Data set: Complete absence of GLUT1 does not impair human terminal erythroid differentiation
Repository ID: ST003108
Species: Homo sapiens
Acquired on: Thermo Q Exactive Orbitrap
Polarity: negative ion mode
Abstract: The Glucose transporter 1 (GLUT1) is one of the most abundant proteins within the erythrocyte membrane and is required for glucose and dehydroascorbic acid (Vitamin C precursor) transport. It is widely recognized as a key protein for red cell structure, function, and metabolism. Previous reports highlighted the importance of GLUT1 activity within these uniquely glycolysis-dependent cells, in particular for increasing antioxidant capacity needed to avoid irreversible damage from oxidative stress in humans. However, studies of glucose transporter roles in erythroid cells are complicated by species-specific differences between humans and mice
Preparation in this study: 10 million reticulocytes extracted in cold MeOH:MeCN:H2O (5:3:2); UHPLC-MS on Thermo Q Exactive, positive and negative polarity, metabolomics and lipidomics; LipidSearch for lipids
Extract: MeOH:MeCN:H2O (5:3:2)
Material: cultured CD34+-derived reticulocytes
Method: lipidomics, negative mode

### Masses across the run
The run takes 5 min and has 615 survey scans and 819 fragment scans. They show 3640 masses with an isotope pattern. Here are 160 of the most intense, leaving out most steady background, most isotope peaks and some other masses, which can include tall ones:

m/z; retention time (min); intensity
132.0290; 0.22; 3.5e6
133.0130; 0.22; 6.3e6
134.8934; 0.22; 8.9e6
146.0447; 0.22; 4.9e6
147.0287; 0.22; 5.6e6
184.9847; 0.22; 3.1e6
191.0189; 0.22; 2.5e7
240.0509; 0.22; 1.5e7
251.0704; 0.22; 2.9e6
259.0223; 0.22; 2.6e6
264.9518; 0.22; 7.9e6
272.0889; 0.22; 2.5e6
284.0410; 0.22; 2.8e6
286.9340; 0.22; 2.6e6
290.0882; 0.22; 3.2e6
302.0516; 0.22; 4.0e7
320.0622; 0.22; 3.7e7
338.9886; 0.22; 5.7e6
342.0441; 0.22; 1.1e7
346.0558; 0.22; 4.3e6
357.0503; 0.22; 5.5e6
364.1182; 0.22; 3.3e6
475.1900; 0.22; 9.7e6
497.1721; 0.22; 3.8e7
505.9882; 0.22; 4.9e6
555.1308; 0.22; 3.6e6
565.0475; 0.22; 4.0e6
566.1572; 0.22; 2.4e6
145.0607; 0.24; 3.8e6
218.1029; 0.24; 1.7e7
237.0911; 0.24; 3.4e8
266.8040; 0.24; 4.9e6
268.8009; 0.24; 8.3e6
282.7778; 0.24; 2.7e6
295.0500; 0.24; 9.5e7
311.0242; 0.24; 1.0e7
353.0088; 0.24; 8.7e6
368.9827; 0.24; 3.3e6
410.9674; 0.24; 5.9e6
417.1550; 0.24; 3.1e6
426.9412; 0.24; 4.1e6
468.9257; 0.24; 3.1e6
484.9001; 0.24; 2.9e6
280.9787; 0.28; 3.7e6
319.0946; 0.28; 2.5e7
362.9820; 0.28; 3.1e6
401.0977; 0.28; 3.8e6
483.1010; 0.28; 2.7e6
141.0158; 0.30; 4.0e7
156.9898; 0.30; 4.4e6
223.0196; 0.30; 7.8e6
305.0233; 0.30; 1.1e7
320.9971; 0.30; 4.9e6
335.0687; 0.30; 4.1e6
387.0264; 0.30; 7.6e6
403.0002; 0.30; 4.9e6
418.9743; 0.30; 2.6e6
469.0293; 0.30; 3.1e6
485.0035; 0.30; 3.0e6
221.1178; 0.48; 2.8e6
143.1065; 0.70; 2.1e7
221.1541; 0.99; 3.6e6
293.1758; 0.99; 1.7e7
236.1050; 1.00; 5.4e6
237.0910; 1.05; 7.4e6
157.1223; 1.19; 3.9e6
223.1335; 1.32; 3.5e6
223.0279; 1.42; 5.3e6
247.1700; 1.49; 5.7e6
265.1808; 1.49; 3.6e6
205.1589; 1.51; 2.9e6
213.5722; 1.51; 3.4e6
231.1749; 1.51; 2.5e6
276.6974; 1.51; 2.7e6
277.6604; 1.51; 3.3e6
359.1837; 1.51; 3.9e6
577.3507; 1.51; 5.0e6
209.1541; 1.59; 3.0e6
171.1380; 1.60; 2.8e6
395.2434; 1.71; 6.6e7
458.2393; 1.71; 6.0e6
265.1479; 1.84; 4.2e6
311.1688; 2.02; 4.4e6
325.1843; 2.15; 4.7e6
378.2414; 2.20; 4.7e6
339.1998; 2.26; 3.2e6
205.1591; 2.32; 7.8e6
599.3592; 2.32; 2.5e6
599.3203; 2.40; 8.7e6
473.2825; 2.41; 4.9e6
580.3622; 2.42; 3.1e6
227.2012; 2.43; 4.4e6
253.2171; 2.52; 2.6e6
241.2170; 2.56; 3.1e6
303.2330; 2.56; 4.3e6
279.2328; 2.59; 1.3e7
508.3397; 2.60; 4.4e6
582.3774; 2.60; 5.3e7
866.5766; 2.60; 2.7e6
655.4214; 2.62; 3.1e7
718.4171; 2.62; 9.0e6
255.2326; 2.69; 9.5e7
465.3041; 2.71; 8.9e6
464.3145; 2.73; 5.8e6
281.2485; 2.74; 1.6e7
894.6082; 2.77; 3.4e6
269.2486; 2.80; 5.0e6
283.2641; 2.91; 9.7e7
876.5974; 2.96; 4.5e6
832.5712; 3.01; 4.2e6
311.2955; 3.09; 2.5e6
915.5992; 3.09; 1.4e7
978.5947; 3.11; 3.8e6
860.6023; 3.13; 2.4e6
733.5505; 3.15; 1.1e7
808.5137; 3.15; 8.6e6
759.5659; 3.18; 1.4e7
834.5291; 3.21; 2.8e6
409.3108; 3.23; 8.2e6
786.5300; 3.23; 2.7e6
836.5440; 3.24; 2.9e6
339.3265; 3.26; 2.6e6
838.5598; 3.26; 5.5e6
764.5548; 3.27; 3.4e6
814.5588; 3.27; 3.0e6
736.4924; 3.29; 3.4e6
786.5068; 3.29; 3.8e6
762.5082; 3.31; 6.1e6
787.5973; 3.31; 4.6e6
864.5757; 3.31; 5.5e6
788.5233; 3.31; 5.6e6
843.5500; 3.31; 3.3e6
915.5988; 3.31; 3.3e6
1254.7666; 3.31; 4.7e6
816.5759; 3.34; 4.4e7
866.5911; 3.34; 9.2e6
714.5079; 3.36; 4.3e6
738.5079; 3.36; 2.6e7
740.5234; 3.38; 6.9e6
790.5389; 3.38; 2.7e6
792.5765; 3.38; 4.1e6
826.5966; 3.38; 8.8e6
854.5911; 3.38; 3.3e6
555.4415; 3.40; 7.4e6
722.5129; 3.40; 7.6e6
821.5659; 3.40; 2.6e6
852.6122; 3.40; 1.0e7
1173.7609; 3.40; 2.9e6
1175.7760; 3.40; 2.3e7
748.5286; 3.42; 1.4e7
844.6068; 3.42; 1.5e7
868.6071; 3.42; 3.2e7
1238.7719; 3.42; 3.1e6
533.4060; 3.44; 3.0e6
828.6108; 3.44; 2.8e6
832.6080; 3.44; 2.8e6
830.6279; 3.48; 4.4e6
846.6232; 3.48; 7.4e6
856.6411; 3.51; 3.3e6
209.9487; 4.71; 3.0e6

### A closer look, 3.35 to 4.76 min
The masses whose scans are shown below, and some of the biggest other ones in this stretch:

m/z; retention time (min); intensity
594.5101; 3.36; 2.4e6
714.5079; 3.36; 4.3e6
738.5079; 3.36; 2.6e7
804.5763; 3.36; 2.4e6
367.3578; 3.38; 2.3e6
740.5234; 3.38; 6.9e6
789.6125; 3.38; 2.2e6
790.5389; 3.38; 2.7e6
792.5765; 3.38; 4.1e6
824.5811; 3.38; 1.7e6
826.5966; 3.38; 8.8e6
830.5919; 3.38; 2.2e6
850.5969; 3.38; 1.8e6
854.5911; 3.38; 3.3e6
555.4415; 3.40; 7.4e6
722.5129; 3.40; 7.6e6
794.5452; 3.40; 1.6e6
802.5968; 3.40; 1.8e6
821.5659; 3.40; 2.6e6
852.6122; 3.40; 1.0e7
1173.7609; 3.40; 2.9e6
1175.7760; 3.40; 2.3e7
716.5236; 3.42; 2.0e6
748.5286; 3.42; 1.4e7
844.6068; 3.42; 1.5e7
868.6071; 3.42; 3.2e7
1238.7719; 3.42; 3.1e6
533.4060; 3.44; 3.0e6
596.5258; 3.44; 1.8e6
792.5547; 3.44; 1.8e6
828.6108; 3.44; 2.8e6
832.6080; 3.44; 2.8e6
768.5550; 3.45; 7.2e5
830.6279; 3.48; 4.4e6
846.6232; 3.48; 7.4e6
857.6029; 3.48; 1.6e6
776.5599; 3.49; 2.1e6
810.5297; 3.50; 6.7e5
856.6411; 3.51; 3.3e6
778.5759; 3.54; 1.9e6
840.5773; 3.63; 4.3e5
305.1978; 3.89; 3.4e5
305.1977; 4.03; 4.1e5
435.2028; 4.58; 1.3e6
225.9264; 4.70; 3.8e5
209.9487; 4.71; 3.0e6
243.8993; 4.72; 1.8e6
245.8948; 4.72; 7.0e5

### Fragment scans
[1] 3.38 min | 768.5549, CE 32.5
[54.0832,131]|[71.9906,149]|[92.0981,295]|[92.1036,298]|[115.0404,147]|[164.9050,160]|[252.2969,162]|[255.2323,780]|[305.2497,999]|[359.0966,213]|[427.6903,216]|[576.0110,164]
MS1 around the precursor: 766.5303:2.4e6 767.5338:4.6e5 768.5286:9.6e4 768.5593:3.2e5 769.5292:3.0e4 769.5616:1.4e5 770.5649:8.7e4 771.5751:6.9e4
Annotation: Tentative composition C43H79NO8P-.

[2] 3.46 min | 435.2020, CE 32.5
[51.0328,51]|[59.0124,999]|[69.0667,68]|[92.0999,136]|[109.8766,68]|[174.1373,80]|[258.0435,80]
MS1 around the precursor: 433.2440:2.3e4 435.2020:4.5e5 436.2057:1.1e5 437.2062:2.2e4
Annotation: Tentative composition C23H31O8-.

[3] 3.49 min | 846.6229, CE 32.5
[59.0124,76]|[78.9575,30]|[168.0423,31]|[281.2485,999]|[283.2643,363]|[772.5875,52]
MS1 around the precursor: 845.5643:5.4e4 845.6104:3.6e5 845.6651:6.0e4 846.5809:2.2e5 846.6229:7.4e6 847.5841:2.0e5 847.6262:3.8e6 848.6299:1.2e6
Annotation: Fragments are those of a phosphatidylcholine. Mass fits PC 18:0_18:1, C44H86NO8P, as [M+CH3COO]-.
Assigned peaks:
281.2485 C18H33O2-

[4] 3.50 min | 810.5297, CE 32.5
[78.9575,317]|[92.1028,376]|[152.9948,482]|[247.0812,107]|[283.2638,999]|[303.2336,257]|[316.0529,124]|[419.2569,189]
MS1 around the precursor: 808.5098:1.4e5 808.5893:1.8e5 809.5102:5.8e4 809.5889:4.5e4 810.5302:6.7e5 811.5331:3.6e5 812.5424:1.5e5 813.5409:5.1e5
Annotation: Composition C44H77NO10P-; not identified further. Estimated probability 0.96. Likely class: Glycerophospholipids.
Assigned peaks:
152.9948 C3H6O5P-
247.0812 C10H15O7-
283.2638 C18H35O2-
419.2569 C28H35O3-

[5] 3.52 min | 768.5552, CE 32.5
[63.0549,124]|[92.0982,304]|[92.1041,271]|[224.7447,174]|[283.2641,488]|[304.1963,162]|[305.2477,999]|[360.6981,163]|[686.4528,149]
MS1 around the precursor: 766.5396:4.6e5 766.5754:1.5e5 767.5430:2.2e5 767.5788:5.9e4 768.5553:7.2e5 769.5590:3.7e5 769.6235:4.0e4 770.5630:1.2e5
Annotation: Ion C43H79NO8P-, likely [M-H]- of C43H80NO8P; structure open. Estimated probability 0.91. Likely class: Glycerophospholipids.
Assigned peaks:
283.2641 C18H35O2-
305.2477 C20H33O2-

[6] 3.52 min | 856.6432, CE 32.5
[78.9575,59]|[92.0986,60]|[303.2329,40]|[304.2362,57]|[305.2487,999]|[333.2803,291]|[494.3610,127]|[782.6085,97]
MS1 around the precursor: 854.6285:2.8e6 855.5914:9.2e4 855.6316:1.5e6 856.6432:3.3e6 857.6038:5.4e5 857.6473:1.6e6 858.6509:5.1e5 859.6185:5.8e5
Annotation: Ion C48H91NO9P-, likely [M+CH3COO]- of C46H88NO7P; structure open. Estimated probability 0.93. Likely class: Glycerophospholipids.
Assigned peaks:
494.3610 C25H53NO6P-

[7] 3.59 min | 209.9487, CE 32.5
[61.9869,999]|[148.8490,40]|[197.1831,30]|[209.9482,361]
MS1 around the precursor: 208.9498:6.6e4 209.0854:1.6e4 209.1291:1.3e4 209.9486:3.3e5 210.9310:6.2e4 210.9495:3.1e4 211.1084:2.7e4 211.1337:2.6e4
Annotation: Likely inorganic or metal-containing ion. Estimated probability 0.65.

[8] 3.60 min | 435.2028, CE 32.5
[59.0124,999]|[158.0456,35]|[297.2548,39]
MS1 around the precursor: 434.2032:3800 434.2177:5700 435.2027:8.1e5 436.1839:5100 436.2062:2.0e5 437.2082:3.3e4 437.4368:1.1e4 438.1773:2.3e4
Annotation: Tentative composition C23H31O8-. This scan alone may not settle the call.

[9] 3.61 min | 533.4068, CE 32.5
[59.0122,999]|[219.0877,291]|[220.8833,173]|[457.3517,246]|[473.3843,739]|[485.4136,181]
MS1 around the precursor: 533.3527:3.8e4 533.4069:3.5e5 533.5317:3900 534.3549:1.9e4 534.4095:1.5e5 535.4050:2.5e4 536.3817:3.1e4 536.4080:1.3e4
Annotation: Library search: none. Ranked ion formulas (unconfirmed): C30H53N4O4- 0.67. The first would be C30H54N4O4 as [M-H]-. Assuming C30H53N4O4-: assigned product ions: 473.3843 C28H49N4O2-, 457.3517 C27H45N4O2-, 219.0877 C10H11N4O2-. Losses from the precursor: C2H4O2 to 473.3843.

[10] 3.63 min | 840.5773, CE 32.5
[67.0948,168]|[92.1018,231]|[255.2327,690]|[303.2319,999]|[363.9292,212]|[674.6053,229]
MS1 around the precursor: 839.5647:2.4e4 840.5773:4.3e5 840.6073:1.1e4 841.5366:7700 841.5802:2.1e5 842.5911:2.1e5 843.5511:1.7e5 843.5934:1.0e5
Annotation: Composition C46H83NO10P-; not identified further. Estimated probability 1.00. Likely class: Glycerophospholipids.
Assigned peaks:
255.2327 C16H31O2-
303.2319 C20H31O2-
674.6053 C43H80NO4- (C3H3O6P lost)

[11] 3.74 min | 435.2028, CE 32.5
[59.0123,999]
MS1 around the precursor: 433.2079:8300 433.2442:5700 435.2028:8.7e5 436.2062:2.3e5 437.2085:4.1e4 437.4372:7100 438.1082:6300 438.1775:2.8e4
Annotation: Tentative composition C23H31O8-. This scan alone may not settle the call. Much of the strong signal is not assigned to this ion.

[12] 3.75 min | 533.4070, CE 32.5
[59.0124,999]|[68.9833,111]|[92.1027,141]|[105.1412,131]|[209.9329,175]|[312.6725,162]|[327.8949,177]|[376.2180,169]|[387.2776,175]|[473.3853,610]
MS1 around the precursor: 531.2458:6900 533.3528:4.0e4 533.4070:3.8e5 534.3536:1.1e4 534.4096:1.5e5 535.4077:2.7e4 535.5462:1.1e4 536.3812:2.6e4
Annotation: Tentative composition C30H53N4O4-. This scan alone may not settle the call.

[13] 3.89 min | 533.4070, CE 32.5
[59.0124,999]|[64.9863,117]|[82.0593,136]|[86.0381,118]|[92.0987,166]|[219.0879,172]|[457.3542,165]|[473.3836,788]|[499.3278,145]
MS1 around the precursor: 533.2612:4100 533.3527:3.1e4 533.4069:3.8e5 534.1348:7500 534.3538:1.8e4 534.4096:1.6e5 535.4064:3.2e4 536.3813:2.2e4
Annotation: Tentative composition C30H53N4O4-. This scan alone may not settle the call. Estimated probability 0.81.
Assigned peaks:
219.0879 C10H11N4O2-
473.3836 C28H49N4O2- (C2H4O2 lost)

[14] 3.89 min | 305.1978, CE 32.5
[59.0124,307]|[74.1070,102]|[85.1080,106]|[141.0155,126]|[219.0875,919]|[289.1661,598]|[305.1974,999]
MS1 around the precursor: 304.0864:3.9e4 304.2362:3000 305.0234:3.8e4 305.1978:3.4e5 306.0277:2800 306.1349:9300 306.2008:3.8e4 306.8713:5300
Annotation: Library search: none. Ranked ion formulas (unconfirmed): C16H25N4O2- 0.71. The first would be C16H26N4O2 as [M-H]-. Assuming C16H25N4O2-: peaks explained: 289.1661 C15H21N4O2-, 219.0875 C10H11N4O2-.

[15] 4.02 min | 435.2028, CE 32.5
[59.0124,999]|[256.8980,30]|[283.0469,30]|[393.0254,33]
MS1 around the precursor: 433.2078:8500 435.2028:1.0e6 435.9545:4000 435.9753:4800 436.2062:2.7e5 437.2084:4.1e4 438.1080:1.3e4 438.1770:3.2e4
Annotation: Tentative composition C23H31O8-. This scan alone may not settle the call.

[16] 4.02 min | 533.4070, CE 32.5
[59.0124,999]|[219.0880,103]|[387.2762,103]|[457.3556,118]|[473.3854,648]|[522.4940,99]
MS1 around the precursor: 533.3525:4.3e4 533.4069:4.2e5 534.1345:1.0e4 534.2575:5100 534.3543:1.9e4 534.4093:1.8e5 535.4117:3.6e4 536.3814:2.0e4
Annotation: Tentative composition C30H53N4O4-. This scan alone may not settle the call. Estimated probability 0.81.
Assigned peaks:
219.0880 C10H11N4O2-
457.3556 C29H47NO3-•

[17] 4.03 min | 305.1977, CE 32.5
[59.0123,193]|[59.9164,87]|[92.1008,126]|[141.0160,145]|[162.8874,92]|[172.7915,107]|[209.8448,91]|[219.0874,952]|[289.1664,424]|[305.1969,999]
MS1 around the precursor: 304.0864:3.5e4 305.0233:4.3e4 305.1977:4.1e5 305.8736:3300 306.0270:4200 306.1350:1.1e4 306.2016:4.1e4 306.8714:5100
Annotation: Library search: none. Ranked ion formulas (unconfirmed): C16H25N4O2- 0.42.

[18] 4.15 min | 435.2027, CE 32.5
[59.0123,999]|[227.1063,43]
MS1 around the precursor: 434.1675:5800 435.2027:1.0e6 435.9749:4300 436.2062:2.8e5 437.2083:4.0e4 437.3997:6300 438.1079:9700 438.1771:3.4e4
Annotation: Tentative composition C23H31O8-. This scan alone may not settle the call. Much of the strong signal is not assigned to this ion.

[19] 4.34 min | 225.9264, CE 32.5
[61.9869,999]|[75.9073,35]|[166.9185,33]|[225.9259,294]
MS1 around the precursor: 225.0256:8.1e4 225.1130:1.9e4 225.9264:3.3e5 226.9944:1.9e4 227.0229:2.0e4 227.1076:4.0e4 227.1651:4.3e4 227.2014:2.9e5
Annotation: Likely inorganic or metal-containing ion. Estimated probability 0.65.

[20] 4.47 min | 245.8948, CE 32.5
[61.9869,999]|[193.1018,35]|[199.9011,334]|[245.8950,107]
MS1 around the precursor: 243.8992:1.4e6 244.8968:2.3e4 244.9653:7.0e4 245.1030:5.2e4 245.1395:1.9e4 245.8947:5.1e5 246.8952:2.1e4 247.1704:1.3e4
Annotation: Likely inorganic or metal-containing ion. Estimated probability 0.65.

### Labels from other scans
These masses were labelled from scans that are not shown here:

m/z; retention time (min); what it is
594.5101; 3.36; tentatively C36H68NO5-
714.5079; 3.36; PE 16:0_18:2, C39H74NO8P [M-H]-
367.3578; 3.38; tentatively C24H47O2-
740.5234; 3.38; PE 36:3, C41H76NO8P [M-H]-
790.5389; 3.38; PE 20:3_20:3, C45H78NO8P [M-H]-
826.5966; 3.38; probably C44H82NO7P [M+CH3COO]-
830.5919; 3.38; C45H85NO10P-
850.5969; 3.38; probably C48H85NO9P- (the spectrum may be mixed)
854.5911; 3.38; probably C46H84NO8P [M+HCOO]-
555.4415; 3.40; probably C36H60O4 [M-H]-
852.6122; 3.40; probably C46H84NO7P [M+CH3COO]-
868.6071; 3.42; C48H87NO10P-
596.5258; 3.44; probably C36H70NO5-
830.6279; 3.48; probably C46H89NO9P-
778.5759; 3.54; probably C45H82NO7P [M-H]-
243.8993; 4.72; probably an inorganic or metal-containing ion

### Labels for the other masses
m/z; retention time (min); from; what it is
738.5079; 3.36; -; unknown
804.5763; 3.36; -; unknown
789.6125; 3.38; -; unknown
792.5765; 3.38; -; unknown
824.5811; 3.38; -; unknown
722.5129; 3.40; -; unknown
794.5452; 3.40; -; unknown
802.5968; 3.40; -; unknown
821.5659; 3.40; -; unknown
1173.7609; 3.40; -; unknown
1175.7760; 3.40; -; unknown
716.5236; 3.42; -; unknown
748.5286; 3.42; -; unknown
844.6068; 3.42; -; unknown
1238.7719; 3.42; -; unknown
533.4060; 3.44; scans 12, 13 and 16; tentatively C30H53N4O4-
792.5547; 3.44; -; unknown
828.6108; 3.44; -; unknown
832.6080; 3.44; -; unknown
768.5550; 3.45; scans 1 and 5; probably C43H80NO8P [M-H]-
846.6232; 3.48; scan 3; PC 18:0_18:1, C44H86NO8P [M+CH3COO]-
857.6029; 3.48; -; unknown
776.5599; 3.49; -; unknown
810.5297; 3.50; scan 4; C44H77NO10P-
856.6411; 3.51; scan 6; probably C46H88NO7P [M+CH3COO]-
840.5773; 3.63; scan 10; C46H83NO10P-
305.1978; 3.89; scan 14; unknown
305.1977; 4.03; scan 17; unknown
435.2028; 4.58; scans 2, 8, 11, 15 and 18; tentatively C23H31O8-
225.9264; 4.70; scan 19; probably an inorganic or metal-containing ion
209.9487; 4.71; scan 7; probably an inorganic or metal-containing ion
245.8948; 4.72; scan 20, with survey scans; probably an isotope peak of 243.8993